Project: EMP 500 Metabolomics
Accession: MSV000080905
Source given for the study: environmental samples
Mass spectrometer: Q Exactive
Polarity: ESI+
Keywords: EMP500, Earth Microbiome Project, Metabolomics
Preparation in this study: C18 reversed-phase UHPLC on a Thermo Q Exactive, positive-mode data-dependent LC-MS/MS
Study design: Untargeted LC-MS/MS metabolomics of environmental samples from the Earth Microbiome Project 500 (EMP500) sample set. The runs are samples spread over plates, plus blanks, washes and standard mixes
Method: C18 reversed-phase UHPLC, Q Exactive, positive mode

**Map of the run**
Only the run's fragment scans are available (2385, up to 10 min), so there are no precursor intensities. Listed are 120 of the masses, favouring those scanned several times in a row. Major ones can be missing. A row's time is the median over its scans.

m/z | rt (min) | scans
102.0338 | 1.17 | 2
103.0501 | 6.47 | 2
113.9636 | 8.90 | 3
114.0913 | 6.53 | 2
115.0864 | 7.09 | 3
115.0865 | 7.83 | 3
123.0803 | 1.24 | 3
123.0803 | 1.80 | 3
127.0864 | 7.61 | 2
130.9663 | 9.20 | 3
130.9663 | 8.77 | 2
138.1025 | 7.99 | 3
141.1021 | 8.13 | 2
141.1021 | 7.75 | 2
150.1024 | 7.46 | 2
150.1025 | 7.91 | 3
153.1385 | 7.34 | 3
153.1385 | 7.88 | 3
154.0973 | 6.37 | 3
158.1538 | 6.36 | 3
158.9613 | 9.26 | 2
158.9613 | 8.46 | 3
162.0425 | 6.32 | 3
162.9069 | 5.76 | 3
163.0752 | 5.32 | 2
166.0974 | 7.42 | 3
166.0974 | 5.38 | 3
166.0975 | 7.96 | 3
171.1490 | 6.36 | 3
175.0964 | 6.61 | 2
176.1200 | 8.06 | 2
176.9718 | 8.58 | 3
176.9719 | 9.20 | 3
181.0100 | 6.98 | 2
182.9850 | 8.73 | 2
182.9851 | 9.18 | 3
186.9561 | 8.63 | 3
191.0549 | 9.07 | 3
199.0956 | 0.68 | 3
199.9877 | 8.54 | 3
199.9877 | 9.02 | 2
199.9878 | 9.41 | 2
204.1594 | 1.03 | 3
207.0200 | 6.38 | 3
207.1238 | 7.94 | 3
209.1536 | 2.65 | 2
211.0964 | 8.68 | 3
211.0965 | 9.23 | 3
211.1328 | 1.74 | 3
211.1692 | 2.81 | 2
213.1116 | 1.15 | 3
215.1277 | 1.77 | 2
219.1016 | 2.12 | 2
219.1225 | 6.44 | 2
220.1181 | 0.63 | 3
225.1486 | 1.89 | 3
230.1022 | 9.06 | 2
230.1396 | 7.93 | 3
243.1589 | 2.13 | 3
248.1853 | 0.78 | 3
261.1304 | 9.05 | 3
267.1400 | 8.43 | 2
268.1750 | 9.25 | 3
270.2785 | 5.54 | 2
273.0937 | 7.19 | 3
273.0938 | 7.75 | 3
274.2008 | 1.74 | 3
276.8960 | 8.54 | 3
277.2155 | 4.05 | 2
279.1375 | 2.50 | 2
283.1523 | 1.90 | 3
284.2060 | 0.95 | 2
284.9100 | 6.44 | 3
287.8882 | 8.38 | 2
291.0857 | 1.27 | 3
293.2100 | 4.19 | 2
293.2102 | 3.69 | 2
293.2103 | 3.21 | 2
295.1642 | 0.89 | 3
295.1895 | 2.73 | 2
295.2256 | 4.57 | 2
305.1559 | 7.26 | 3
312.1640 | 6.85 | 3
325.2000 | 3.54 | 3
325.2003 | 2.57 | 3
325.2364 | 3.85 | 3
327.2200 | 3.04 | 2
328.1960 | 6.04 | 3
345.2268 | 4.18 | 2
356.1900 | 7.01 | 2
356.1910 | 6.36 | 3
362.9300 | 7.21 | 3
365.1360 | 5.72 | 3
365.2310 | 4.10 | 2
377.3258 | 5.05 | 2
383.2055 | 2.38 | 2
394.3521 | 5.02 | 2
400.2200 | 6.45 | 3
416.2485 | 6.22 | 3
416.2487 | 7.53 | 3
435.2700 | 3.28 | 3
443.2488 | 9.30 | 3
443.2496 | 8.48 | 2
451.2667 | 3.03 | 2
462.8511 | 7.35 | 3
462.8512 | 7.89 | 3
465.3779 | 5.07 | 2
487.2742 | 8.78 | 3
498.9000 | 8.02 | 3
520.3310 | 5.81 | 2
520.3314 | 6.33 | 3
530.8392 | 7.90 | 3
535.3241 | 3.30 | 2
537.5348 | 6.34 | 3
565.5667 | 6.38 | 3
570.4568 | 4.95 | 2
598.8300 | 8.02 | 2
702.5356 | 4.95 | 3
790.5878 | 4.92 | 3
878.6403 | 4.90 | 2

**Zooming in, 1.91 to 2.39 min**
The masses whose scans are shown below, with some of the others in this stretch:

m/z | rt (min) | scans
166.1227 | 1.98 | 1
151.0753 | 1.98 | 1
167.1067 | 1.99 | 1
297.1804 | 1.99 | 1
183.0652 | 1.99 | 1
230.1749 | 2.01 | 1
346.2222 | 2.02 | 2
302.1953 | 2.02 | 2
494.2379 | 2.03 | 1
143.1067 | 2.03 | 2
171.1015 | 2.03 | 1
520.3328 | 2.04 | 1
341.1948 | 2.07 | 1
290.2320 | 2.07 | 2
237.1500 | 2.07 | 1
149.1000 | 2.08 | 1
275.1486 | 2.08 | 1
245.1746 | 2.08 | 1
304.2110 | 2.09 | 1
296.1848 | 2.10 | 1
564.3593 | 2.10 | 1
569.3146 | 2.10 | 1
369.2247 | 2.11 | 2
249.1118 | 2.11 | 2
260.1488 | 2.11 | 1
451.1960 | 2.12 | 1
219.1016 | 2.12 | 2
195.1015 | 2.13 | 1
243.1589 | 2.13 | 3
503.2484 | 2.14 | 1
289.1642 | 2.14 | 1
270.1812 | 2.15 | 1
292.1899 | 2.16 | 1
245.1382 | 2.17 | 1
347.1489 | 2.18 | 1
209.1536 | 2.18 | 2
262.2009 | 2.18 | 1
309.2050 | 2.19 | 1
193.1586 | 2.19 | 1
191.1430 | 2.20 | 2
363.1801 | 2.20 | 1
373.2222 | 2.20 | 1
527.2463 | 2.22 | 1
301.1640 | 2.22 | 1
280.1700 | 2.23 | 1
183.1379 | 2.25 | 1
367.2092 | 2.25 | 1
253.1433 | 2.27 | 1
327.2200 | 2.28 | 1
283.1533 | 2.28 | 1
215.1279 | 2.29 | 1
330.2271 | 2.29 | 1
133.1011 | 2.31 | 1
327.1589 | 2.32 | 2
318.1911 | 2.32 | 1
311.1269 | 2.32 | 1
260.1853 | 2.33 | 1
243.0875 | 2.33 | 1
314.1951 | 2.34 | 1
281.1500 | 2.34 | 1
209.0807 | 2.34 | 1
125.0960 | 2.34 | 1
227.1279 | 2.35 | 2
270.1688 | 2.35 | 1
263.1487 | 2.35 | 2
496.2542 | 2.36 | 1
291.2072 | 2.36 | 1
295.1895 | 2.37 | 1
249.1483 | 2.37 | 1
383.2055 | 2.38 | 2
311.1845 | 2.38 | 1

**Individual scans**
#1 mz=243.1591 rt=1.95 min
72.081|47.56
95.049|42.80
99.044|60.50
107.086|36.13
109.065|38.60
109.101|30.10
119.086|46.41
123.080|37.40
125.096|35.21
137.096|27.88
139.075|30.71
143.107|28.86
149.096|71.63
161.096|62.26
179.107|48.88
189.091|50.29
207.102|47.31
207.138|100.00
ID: C13H23O4+; most likely C13H22O4 as [M+H]+. No structure assigned.
Assigned peaks:
207.138 = C13H19O2+ (2 H2O lost)
179.107 = C11H15O2+
161.096 = C11H13O+
149.096 = C10H13O+
143.107 = C8H15O2+ (C5H8O2 lost)
139.075 = C8H11O2+ (C5H12O2 lost)
137.096 = C9H13O+ (C4H10O3 lost)
125.096 = C8H13O+ (C5H10O3 lost)
123.080 = C8H11O+ (C5H12O3 lost)
119.086 = C9H11+
109.101 = C8H13+ (C5H10O4 lost)
109.065 = C7H9O+ (C6H14O3 lost)
107.086 = C8H11+ (C5H12O4 lost)
99.044 = C5H7O2+ (C8H16O2 lost)
95.049 = C6H7O+ (C7H16O3 lost)

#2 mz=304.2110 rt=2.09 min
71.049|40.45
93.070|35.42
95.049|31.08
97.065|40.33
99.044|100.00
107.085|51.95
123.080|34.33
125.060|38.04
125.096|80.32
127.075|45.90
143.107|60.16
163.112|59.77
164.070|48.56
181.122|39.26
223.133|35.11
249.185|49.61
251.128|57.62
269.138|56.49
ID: A weak lead: CAR 8:0;O, C15H29NO5, [M+H]+. This scan alone may not settle the call.
Assigned peaks:
223.133 = C13H19O3+
164.070 = C9H10NO2+
163.112 = C11H15O+
143.107 = C8H15O2+ (C7H15NO3 lost)
127.075 = C7H11O2+ (C8H19NO3 lost)
125.096 = C8H13O+ (C7H17NO4 lost)
125.060 = C7H9O2+
123.080 = C8H11O+
107.085 = C8H11+
99.044 = C5H7O2+
97.065 = C6H9O+
95.049 = C6H7O+
93.070 = C7H9+
71.049 = C4H7O+

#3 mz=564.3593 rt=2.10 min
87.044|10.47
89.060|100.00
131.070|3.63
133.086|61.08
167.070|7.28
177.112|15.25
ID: Tentative: dodecaethylene glycol (C24H50O13, [M+NH4]+), OCCOCCOCCOCCOCCOCCOCCOCCOCCOCCOCCOCCO, or a close isomer. Class: Organic oxygen compounds > Organooxygen compounds.
Assigned peaks:
177.112 = C8H17O4+
133.086 = C6H13O3+
131.070 = C6H11O3+
89.060 = C4H9O2+
87.044 = C4H7O2+

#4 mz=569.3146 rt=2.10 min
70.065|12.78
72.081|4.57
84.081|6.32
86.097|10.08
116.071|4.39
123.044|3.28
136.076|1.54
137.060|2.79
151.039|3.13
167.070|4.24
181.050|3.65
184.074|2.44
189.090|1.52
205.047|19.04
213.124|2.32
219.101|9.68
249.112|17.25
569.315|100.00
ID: Appears at about the same time as scan 3, and the two masses fit one molecule, C24H50O13, as [M+NH4]+ there and [M+Na]+ here. Going by this scan only: C27H45N4O9+; most likely C27H44N4O9 as [M+H]+. No structure assigned. This scan alone may not settle the call.
Assigned peaks:
569.315 = C27H45N4O9+ precursor
249.112 = C14H17O4+
219.101 = C13H15O3+
213.124 = C10H17N2O3+
205.047 = C9H7N3O3+•
189.090 = C12H13O2+
167.070 = C9H11O3+
151.039 = C8H7O3+
137.060 = C8H9O2+
136.076 = C8H10NO+
123.044 = C7H7O2+
116.071 = C5H10NO2+
86.097 = C5H12N+
84.081 = C5H10N+
72.081 = C4H10N+
70.065 = C4H8N+

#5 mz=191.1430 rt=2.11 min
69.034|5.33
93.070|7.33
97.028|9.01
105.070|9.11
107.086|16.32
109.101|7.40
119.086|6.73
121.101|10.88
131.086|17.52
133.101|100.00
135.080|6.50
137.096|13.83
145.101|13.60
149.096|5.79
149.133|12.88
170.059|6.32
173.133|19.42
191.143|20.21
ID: Ion formula C13H19O+; adduct and structure open.
Assigned peaks:
191.143 = C13H19O+ precursor
173.133 = C13H17+ (H2O lost)
149.133 = C11H17+ (C2H2O lost)
149.096 = C10H13O+ (C3H6 lost)
145.101 = C11H13+ (C2H6O lost)
137.096 = C9H13O+ (C4H6 lost)
135.080 = C9H11O+ (C4H8 lost)
133.101 = C10H13+ (C3H6O lost)
131.086 = C10H11+ (C3H8O lost)
121.101 = C9H13+ (C4H6O lost)
119.086 = C9H11+ (C4H8O lost)
109.101 = C8H13+ (C5H6O lost)
107.086 = C8H11+ (C5H8O lost)
105.070 = C8H9+ (C5H10O lost)
93.070 = C7H9+ (C6H10O lost)
69.034 = C4H5O+ (C9H14 lost)

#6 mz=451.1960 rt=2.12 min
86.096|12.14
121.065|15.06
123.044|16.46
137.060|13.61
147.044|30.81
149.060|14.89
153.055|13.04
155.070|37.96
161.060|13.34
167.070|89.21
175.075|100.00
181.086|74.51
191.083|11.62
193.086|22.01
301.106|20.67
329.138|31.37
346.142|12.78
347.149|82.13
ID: By mass alone: 121.065 C8H9O+, 86.096 C5H12N+. No confident formula. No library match.

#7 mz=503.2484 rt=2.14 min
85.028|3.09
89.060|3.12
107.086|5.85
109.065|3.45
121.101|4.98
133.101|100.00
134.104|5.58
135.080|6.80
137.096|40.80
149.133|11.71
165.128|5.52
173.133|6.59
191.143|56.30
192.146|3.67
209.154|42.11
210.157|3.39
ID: Ion formula C24H39O11+; adduct and structure open. Class: Fatty Acyls.
Assigned peaks:
209.154 = C13H21O2+
191.143 = C13H19O+
173.133 = C13H17+
165.128 = C11H17O+
149.133 = C11H17+
137.096 = C9H13O+
135.080 = C9H11O+
133.101 = C10H13+
121.101 = C9H13+
107.086 = C8H11+

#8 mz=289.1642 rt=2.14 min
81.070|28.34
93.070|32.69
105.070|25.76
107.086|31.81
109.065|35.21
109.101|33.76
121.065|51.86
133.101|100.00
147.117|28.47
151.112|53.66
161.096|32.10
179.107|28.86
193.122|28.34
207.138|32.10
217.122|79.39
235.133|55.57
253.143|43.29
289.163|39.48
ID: C14H25O6+; most likely C14H24O6 as [M+H]+. No structure assigned.
Assigned peaks:
289.163 = C14H25O6+ precursor
253.143 = C14H21O4+ (2 H2O lost)
235.133 = C14H19O3+ (3 H2O lost)
217.122 = C14H17O2+
207.138 = C13H19O2+
193.122 = C12H17O2+
179.107 = C11H15O2+
161.096 = C11H13O+
151.112 = C10H15O+ (C4H10O5 lost)
147.117 = C11H15+
133.101 = C10H13+
121.065 = C8H9O+
109.101 = C8H13+ (C6H12O6 lost)
109.065 = C7H9O+ (C7H16O5 lost)
107.086 = C8H11+ (C6H14O6 lost)
105.070 = C8H9+
93.070 = C7H9+ (C7H16O6 lost)
81.070 = C6H9+
Candidates for C14H24O6 [M+H]+, with the chance of each:
3,10-dihydroxy-4,9-dimethyldodec-6-enedioic acid, CC(CC=CCC(C)C(O)CC(=O)O)C(O)CC(=O)O (0.30)
something else (0.70)

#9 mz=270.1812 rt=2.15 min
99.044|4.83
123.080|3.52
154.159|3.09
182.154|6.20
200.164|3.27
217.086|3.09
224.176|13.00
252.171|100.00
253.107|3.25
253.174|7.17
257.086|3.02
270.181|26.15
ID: C13H24N3O3+; most likely C13H23N3O3 as [M+H]+. No structure assigned.
Assigned peaks:
270.181 = C13H24N3O3+ precursor
252.171 = C13H22N3O2+ (H2O lost)
224.176 = C12H22N3O+ (CH2O2 lost)
182.154 = C11H20NO+ (C2H4N2O2 lost)
99.044 = C5H7O2+ (C8H17N3O lost)

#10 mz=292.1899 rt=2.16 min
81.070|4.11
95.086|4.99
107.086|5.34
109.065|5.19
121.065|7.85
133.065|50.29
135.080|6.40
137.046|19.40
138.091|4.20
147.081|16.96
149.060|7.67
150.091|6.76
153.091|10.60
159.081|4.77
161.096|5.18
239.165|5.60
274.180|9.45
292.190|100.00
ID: C17H26NO3+; most likely C17H25NO3 as [M+H]+. No structure assigned.
Assigned peaks:
292.190 = C17H26NO3+ precursor
274.180 = C17H24NO2+ (H2O lost)
239.165 = C14H23O3+ (C3H3N lost)
161.096 = C11H13O+ (C6H13NO2 lost)
159.081 = C11H11O+ (C6H15NO2 lost)
153.091 = C9H13O2+ (C8H13NO lost)
150.091 = C9H12NO+ (C8H14O2 lost)
149.060 = C9H9O2+ (C8H17NO lost)
147.081 = C10H11O+ (C7H15NO2 lost)
138.091 = C8H12NO+ (C9H14O2 lost)
135.080 = C9H11O+ (C8H15NO2 lost)
133.065 = C9H9O+ (C8H17NO2 lost)
121.065 = C8H9O+ (C9H17NO2 lost)
109.065 = C7H9O+ (C10H17NO2 lost)
107.086 = C8H11+ (C9H15NO3 lost)
95.086 = C7H11+ (C10H15NO3 lost)
81.070 = C6H9+

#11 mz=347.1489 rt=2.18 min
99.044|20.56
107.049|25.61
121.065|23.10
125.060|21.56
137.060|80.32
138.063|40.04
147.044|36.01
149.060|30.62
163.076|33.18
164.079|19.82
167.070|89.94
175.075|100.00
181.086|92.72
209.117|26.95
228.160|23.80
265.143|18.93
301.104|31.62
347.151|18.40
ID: C19H23O6+; most likely C19H22O6 as [M+H]+. No structure assigned.
Assigned peaks:
347.151 = C19H23O6+ precursor
265.143 = C15H21O4+ (C4H2O2 lost)
209.117 = C12H17O3+ (C7H6O3 lost)
181.086 = C10H13O3+ (C9H10O3 lost)
175.075 = C11H11O2+ (C8H12O4 lost)
167.070 = C9H11O3+ (C10H12O3 lost)
163.076 = C10H11O2+ (C9H12O4 lost)
149.060 = C9H9O2+ (C10H14O4 lost)
147.044 = C9H7O2+
137.060 = C8H9O2+
125.060 = C7H9O2+
121.065 = C8H9O+
107.049 = C7H7O+
99.044 = C5H7O2+

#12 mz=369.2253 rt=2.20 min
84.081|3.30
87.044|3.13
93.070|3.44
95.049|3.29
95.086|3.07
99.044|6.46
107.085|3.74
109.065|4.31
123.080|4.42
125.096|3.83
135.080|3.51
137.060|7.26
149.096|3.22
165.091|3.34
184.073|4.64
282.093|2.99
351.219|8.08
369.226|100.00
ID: By mass alone: 107.085 C8H11+, 95.086 C7H11+, 93.070 C7H9+, 87.044 C4H7O2+, 84.081 C5H10N+. Often a marker: 84.081 (lysine or pipecolate immonium); isomers are possible. No confident formula. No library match.

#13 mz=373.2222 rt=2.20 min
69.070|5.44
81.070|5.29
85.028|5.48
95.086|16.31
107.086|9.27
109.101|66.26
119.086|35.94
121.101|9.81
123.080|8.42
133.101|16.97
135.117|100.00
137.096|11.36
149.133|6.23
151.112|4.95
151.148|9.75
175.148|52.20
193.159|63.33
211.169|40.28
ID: C19H33O7+; most likely C19H32O7 as [M+H]+. No structure assigned. Class: Fatty Acyls.
Assigned peaks:
211.169 = C13H23O2+ (C6H10O5 lost)
193.159 = C13H21O+ (C6H12O6 lost)
175.148 = C13H19+ (C6H14O7 lost)
151.148 = C11H19+
151.112 = C10H15O+
149.133 = C11H17+
137.096 = C9H13O+
135.117 = C10H15+
133.101 = C10H13+
123.080 = C8H11O+
121.101 = C9H13+
119.086 = C9H11+
109.101 = C8H13+
107.086 = C8H11+
95.086 = C7H11+
85.028 = C4H5O2+
81.070 = C6H9+
69.070 = C5H9+
Candidates for C19H32O7 [M+H]+, with the chance of each:
CC1=CC(=O)CC(C)(C)C1CCC(C)OC1OC(CO)C(O)C(O)C1O (0.12)
something else (0.88)

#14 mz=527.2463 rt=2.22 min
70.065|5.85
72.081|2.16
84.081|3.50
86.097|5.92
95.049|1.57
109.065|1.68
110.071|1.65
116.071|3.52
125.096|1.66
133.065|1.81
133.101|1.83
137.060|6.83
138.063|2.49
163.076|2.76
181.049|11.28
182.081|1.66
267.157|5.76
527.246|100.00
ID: Tentative composition C25H36N4NaO7+. This ion alone may not settle the call.
Assigned peaks:
527.246 = C25H36N4NaO7+ precursor
182.081 = C9H12NO3+
163.076 = C10H11O2+
137.060 = C8H9O2+
133.101 = C10H13+
133.065 = C9H9O+
125.096 = C8H13O+
116.071 = C5H10NO2+
110.071 = C5H8N3+
109.065 = C7H9O+
95.049 = C6H7O+
86.097 = C5H12N+
84.081 = C5H10N+
72.081 = C4H10N+
70.065 = C4H8N+

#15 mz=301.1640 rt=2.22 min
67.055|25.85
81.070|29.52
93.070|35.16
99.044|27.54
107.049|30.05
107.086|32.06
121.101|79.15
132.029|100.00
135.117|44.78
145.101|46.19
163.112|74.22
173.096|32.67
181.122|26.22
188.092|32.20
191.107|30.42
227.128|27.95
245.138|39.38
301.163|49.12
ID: Ion formula C15H25O6+; adduct and structure open.
Assigned peaks:
301.163 = C15H25O6+ precursor
245.138 = C12H21O5+ (C3H4O lost)
227.128 = C12H19O4+ (C3H6O2 lost)
191.107 = C12H15O2+
181.122 = C11H17O2+ (C4H8O4 lost)
173.096 = C12H13O+
163.112 = C11H15O+ (C4H10O5 lost)
145.101 = C11H13+
135.117 = C10H15+ (C5H10O6 lost)
121.101 = C9H13+ (C6H12O6 lost)
107.086 = C8H11+ (C7H14O6 lost)
107.049 = C7H7O+ (C8H18O5 lost)
99.044 = C5H7O2+
93.070 = C7H9+
81.070 = C6H9+
67.055 = C5H7+

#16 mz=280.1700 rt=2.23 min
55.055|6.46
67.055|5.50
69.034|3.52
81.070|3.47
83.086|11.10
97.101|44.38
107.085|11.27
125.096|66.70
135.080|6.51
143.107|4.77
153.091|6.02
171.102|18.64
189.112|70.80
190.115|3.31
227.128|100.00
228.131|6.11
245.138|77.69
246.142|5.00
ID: By mass alone: 107.085 C8H11+, 97.101 C7H13+, 83.086 C6H11+, 67.055 C5H7+, 55.055 C4H7+. No confident formula. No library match.

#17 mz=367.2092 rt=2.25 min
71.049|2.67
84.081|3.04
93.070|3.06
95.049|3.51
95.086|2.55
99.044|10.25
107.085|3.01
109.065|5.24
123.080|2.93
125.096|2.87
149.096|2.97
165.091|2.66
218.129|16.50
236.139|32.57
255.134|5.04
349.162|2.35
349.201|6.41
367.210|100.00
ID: Tentatively delta14-9-PhytoF, CCC(O)C=CC(O)C1CC(O)C(CCCCCCCC(=O)O)O1 or a related isomer (C18H32O6, [M+Na]+).
Assigned peaks:
367.210 = C18H32NaO6+ precursor
349.201 = C18H30NaO5+ (H2O lost)
165.091 = C10H13O2+
149.096 = C10H13O+
125.096 = C8H13O+
123.080 = C8H11O+
109.065 = C7H9O+
107.085 = C8H11+
99.044 = C5H7O2+
95.086 = C7H11+
95.049 = C6H7O+
93.070 = C7H9+
71.049 = C4H7O+
Candidates for C18H32O6 [M+Na]+, with the chance of each:
delta14-9-PhytoF, CCC(O)C=CC(O)C1CC(O)C(CCCCCCCC(=O)O)O1 (0.13)
delta10-13-PhytoF, CCC1OC(C(O)C=CC(O)CCCCCCCC(=O)O)CC1O (0.06)
delta14-10-PhytoF, CCC(O)C=CC1OC(C(O)CCCCCCCC(=O)O)CC1O (0.06)
FA 18:2+4O, CCC(O)C1CC(O)C(C=CC(O)CCCCCCCC(=O)O)O1 (0.06)
CCC(O)C1CC(O)C(CC=CCC(O)CCCCCC(=O)O)O1 (0.05)
something else (0.64)

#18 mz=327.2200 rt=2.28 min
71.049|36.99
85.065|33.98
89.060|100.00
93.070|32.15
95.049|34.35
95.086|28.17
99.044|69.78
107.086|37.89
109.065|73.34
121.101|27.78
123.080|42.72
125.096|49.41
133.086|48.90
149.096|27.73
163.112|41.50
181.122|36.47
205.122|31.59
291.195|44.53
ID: By mass alone: 121.101 C9H13+, 107.086 C8H11+, 95.086 C7H11+, 93.070 C7H9+, 89.060 C4H9O2+, 71.049 C4H7O+. Often a marker: 89.060 (polyethylene glycol unit); isomers are possible. No confident formula. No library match.

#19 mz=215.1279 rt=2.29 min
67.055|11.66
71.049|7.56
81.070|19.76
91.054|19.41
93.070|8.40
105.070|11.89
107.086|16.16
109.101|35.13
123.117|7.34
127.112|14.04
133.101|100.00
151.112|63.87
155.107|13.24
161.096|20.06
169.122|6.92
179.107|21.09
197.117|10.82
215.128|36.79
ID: A weak lead: FA 11:2;O2, C11H18O4, [M+H]+.
Assigned peaks:
215.128 = C11H19O4+ precursor
197.117 = C11H17O3+ (H2O lost)
179.107 = C11H15O2+ (2 H2O lost)
169.122 = C10H17O2+ (CH2O2 lost)
161.096 = C11H13O+ (3 H2O lost)
155.107 = C9H15O2+ (C2H4O2 lost)
151.112 = C10H15O+ (CH2O2 + H2O lost)
133.101 = C10H13+
127.112 = C8H15O+ (C3H4O3 lost)
123.117 = C9H15+ (C2H4O4 lost)
109.101 = C8H13+ (C3H6O4 lost)
107.086 = C8H11+ (C3H8O4 lost)
105.070 = C8H9+
93.070 = C7H9+ (C4H10O4 lost)
91.054 = C7H7+
81.070 = C6H9+ (C5H10O4 lost)
71.049 = C4H7O+ (C7H12O3 lost)
67.055 = C5H7+ (C6H12O4 lost)

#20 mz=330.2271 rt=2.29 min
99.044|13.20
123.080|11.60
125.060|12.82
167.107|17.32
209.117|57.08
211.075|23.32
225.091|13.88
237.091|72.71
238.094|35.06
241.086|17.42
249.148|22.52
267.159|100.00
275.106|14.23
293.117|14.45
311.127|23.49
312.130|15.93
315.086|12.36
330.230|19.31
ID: Ion formula C17H32NO5+; adduct and structure open. This scan alone may not settle the call. Much of the strong signal is not assigned to this ion.

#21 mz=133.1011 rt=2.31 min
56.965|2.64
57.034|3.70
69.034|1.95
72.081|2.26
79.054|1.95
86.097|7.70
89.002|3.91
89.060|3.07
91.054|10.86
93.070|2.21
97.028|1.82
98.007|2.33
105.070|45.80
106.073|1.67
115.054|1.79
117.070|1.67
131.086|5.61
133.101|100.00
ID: Neutral losses: C2H4 to 105.070, C3H6 to 91.054. By mass alone: 131.086 C10H11+, 105.070 C8H9+, 91.054 C7H7+. Often a marker: 91.054 (benzyl or tropylium); isomers are possible. No confident formula. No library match.

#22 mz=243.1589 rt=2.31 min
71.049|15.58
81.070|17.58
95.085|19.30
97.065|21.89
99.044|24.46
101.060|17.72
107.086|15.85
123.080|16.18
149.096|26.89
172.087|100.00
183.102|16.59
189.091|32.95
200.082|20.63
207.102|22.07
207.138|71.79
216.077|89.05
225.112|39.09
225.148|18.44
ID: C13H23O4+; most likely C13H22O4 as [M+H]+. No structure assigned.
Assigned peaks:
225.148 = C13H21O3+ (H2O lost)
207.138 = C13H19O2+ (2 H2O lost)
183.102 = C10H15O3+ (C3H8O lost)
149.096 = C10H13O+
123.080 = C8H11O+ (C5H12O3 lost)
107.086 = C8H11+ (C5H12O4 lost)
101.060 = C5H9O2+ (C8H14O2 lost)
99.044 = C5H7O2+ (C8H16O2 lost)
97.065 = C6H9O+ (C7H14O3 lost)
95.085 = C7H11+ (C6H12O4 lost)
81.070 = C6H9+ (C7H14O4 lost)
71.049 = C4H7O+ (C9H16O3 lost)

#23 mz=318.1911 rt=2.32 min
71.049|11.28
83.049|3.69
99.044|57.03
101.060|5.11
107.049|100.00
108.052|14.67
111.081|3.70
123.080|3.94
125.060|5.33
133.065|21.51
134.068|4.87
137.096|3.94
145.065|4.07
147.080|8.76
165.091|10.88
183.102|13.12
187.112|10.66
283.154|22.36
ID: C15H28NO6+; most likely C15H24O6 as [M+NH4]+. No structure assigned.
Assigned peaks:
283.154 = C15H23O5+ (H2O + NH3 lost)
187.112 = C13H15O+
183.102 = C10H15O3+ (C5H13NO3 lost)
165.091 = C10H13O2+
147.080 = C10H11O+
145.065 = C10H9O+
133.065 = C9H9O+
125.060 = C7H9O2+ (C8H19NO4 lost)
107.049 = C7H7O+
101.060 = C5H9O2+
99.044 = C5H7O2+
71.049 = C4H7O+

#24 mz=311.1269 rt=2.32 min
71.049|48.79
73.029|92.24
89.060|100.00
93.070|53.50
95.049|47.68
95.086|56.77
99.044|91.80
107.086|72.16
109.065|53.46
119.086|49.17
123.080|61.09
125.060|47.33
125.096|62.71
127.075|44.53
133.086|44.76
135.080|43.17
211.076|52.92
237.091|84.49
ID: Tentative composition C19H19O4+. This scan alone may not settle the call.
Assigned peaks:
237.091 = C16H13O2+ (C3H6O2 lost)
211.076 = C14H11O2+ (C5H8O2 lost)
135.080 = C9H11O+ (C10H8O3 lost)
127.075 = C7H11O2+ (C12H8O2 lost)
125.096 = C8H13O+ (C11H6O3 lost)
125.060 = C7H9O2+ (C12H10O2 lost)
123.080 = C8H11O+ (C11H8O3 lost)
119.086 = C9H11+ (C10H8O4 lost)
109.065 = C7H9O+
107.086 = C8H11+
99.044 = C5H7O2+
95.086 = C7H11+
95.049 = C6H7O+
93.070 = C7H9+
73.029 = C3H5O2+
71.049 = C4H7O+
Candidates for C19H18O4 [M+H]+, with the chance of each:
O=C1CCc2ccc(O)c(c2)-c2cc(ccc2O)CCC2OC12 (0.07)
O=C1C=CC(O)Cc2ccc(O)c(c2)-c2cc(ccc2O)CC1 (0.05)
O=C1C=CCCc2ccc(O)c(c2)-c2cc(ccc2O)CC1O (0.03)
O=C1Cc2ccc(O)c(c2)-c2cc(ccc2O)CCCC2OC12 (0.03)
something else (0.82)

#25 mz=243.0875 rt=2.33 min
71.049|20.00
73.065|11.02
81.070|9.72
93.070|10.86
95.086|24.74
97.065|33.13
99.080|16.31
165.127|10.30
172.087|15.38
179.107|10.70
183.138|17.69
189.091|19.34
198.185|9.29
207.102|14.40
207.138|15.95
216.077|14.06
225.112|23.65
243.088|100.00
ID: Tentative composition C12H11N4O2+. This scan alone may not settle the call.

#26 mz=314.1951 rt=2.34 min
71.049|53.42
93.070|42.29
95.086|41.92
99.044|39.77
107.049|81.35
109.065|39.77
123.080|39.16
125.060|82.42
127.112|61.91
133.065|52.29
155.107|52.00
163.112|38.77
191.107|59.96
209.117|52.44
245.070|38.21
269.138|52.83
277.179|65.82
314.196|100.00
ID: Tentative composition C16H28NO5+.
Assigned peaks:
314.196 = C16H28NO5+ precursor
269.138 = C14H21O5+ (C2H7N lost)
209.117 = C12H17O3+ (C4H11NO2 lost)
163.112 = C11H15O+ (C5H13NO4 lost)
155.107 = C9H15O2+ (C7H13NO3 lost)
133.065 = C9H9O+
127.112 = C8H15O+ (C8H13NO4 lost)
125.060 = C7H9O2+ (C9H19NO3 lost)
123.080 = C8H11O+ (C8H17NO4 lost)
109.065 = C7H9O+
107.049 = C7H7O+
99.044 = C5H7O2+
95.086 = C7H11+
93.070 = C7H9+
71.049 = C4H7O+

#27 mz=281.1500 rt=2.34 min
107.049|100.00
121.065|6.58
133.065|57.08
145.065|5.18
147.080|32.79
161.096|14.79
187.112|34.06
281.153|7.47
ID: Tentative formulas, best first: C14H21N2O4+ 0.37. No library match.

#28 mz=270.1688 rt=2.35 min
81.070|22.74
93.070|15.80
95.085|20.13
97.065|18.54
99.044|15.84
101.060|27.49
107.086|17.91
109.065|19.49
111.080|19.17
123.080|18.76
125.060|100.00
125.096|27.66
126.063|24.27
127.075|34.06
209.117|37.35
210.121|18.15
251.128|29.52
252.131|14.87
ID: C14H24NO4+; most likely C14H20O4 as [M+NH4]+. No structure assigned.
Assigned peaks:
209.117 = C12H17O3+ (C2H7NO lost)
127.075 = C7H11O2+ (C7H13NO2 lost)
125.096 = C8H13O+ (C6H11NO3 lost)
125.060 = C7H9O2+ (C7H15NO2 lost)
123.080 = C8H11O+ (C6H13NO3 lost)
111.080 = C7H11O+ (C7H13NO3 lost)
109.065 = C7H9O+ (C7H15NO3 lost)
107.086 = C8H11+ (C6H13NO4 lost)
101.060 = C5H9O2+ (C9H15NO2 lost)
99.044 = C5H7O2+ (C9H17NO2 lost)
97.065 = C6H9O+ (C8H15NO3 lost)
95.085 = C7H11+ (C7H13NO4 lost)
93.070 = C7H9+ (C7H15NO4 lost)
81.070 = C6H9+ (C8H15NO4 lost)

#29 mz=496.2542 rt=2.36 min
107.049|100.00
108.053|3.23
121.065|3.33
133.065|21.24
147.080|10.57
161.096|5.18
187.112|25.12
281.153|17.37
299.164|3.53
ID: Tentatively OCC1OC(OC(CCc2ccc(O)cc2)CC(O)CCc2ccc(O)cc2)C(O)C(O)C1O or a related isomer (C25H34O9, [M+NH4]+).
Assigned peaks:
187.112 = C13H15O+
161.096 = C11H13O+
147.080 = C10H11O+
133.065 = C9H9O+
107.049 = C7H7O+

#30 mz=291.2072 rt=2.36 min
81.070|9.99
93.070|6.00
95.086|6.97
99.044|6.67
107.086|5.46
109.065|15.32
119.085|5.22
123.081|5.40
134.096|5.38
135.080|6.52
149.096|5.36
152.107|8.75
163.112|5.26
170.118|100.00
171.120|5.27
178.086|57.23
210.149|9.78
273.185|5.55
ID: Tentative composition C17H27N2O2+. This scan alone may not settle the call.
Assigned peaks:
210.149 = C12H20NO2+ (C5H7N lost)
178.086 = C10H12NO2+ (C7H15N lost)
170.118 = C9H16NO2+ (C8H11N lost)
163.112 = C11H15O+ (C6H12N2O lost)
152.107 = C9H14NO+ (C8H13NO lost)
149.096 = C10H13O+ (C7H14N2O lost)
135.080 = C9H11O+ (C8H16N2O lost)
134.096 = C9H12N+ (C8H15NO2 lost)
123.081 = C8H11O+ (C9H16N2O lost)
119.085 = C9H11+ (C8H16N2O2 lost)
109.065 = C7H9O+ (C10H18N2O lost)
107.086 = C8H11+ (C9H16N2O2 lost)
99.044 = C5H7O2+ (C12H20N2 lost)
95.086 = C7H11+ (C10H16N2O2 lost)
93.070 = C7H9+ (C10H18N2O2 lost)
81.070 = C6H9+

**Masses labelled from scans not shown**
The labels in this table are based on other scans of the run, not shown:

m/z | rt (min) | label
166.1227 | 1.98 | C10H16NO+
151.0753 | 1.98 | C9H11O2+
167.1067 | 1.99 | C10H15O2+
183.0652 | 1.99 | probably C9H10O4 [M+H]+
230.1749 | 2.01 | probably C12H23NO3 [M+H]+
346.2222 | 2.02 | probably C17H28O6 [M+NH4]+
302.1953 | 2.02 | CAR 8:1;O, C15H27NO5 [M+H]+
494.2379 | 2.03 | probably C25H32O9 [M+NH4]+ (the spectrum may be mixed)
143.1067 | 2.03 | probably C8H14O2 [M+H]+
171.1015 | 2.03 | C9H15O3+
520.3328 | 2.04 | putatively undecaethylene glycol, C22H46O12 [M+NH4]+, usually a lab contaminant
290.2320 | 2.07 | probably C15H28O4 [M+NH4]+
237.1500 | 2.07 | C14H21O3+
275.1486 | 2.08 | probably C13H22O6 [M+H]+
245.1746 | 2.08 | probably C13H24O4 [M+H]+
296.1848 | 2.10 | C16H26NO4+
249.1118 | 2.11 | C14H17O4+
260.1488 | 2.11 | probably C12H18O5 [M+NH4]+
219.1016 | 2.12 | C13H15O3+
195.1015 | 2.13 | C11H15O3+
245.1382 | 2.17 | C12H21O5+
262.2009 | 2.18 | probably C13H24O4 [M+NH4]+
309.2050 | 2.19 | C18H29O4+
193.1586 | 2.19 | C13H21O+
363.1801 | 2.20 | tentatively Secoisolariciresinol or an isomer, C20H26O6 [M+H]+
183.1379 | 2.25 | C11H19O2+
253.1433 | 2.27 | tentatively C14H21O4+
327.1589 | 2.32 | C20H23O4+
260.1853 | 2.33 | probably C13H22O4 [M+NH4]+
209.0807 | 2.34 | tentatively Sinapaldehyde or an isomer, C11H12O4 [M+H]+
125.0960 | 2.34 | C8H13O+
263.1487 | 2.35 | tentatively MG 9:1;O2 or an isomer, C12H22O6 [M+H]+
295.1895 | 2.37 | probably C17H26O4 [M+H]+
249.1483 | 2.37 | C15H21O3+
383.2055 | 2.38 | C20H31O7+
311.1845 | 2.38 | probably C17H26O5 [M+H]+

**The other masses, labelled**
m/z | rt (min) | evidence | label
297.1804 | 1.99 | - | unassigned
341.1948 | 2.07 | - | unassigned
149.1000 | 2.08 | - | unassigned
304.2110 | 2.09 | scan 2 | tentatively CAR 8:0;O, C15H29NO5 [M+H]+
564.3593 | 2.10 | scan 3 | tentatively dodecaethylene glycol or an isomer, C24H50O13 [M+NH4]+, usually a lab contaminant
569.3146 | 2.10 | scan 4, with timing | probably C27H44N4O9 [M+H]+, though it may just be [M+Na]+ of the molecule that gives 564.3593 (tentatively dodecaethylene glycol or an isomer), usually a lab contaminant
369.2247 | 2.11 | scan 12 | unassigned
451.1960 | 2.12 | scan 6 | unassigned
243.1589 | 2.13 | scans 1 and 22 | probably C13H22O4 [M+H]+
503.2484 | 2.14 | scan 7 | C24H39O11+
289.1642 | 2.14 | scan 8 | probably C14H24O6 [M+H]+
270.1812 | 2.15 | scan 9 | probably C13H23N3O3 [M+H]+
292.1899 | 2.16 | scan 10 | probably C17H25NO3 [M+H]+
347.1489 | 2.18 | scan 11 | probably C19H22O6 [M+H]+
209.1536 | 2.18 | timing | probably [M+H-2H2O]+ of the molecule that gives 262.2009 (C13H24O4)
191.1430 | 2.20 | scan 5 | C13H19O+
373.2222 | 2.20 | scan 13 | probably C19H32O7 [M+H]+
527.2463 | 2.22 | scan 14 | tentatively C25H36N4NaO7+
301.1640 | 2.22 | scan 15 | C15H25O6+
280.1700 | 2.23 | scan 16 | unassigned
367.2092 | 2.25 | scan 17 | tentatively delta14-9-PhytoF or an isomer, C18H32O6 [M+Na]+
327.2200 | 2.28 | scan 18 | unassigned
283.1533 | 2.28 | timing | probably [M+H-H2O]+ of the molecule that gives 318.1911 (C15H24O6)
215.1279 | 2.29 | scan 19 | tentatively FA 11:2;O2, C11H18O4 [M+H]+
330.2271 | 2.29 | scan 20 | probably C17H32NO5+ (the spectrum may be mixed)
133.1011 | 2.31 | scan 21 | unassigned
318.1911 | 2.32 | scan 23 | probably C15H24O6 [M+NH4]+
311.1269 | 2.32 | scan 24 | tentatively C19H19O4+
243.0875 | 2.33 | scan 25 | tentatively C12H11N4O2+
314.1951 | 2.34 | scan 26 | tentatively C16H28NO5+
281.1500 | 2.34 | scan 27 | unassigned
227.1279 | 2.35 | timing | probably [M+H-2H2O]+ of the molecule that gives 263.1487 (tentatively MG 9:1;O2 or an isomer)
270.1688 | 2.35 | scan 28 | probably C14H20O4 [M+NH4]+
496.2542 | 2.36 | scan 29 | tentatively OCC1OC(OC(CCc2ccc(O)cc2)CC(O)CCc2ccc(O)cc2)C(O)C(O)C1O or an isomer, C25H34O9 [M+NH4]+
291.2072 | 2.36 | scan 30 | tentatively C17H27N2O2+

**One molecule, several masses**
- At 2.18 min, 2 masses probably come from one molecule, C13H24O4: 262.2009 [M+NH4]+ and 209.1536 [M+H-2H2O]+.
- At 2.32 min, 2 masses probably come from one molecule, C15H24O6: 318.1911 [M+NH4]+ and 283.1533 [M+H-H2O]+.
- At 2.35 min, 2 masses probably come from one molecule, tentatively MG 9:1;O2 or an isomer (C12H22O6): 263.1487 [M+H]+ and 227.1279 [M+H-2H2O]+.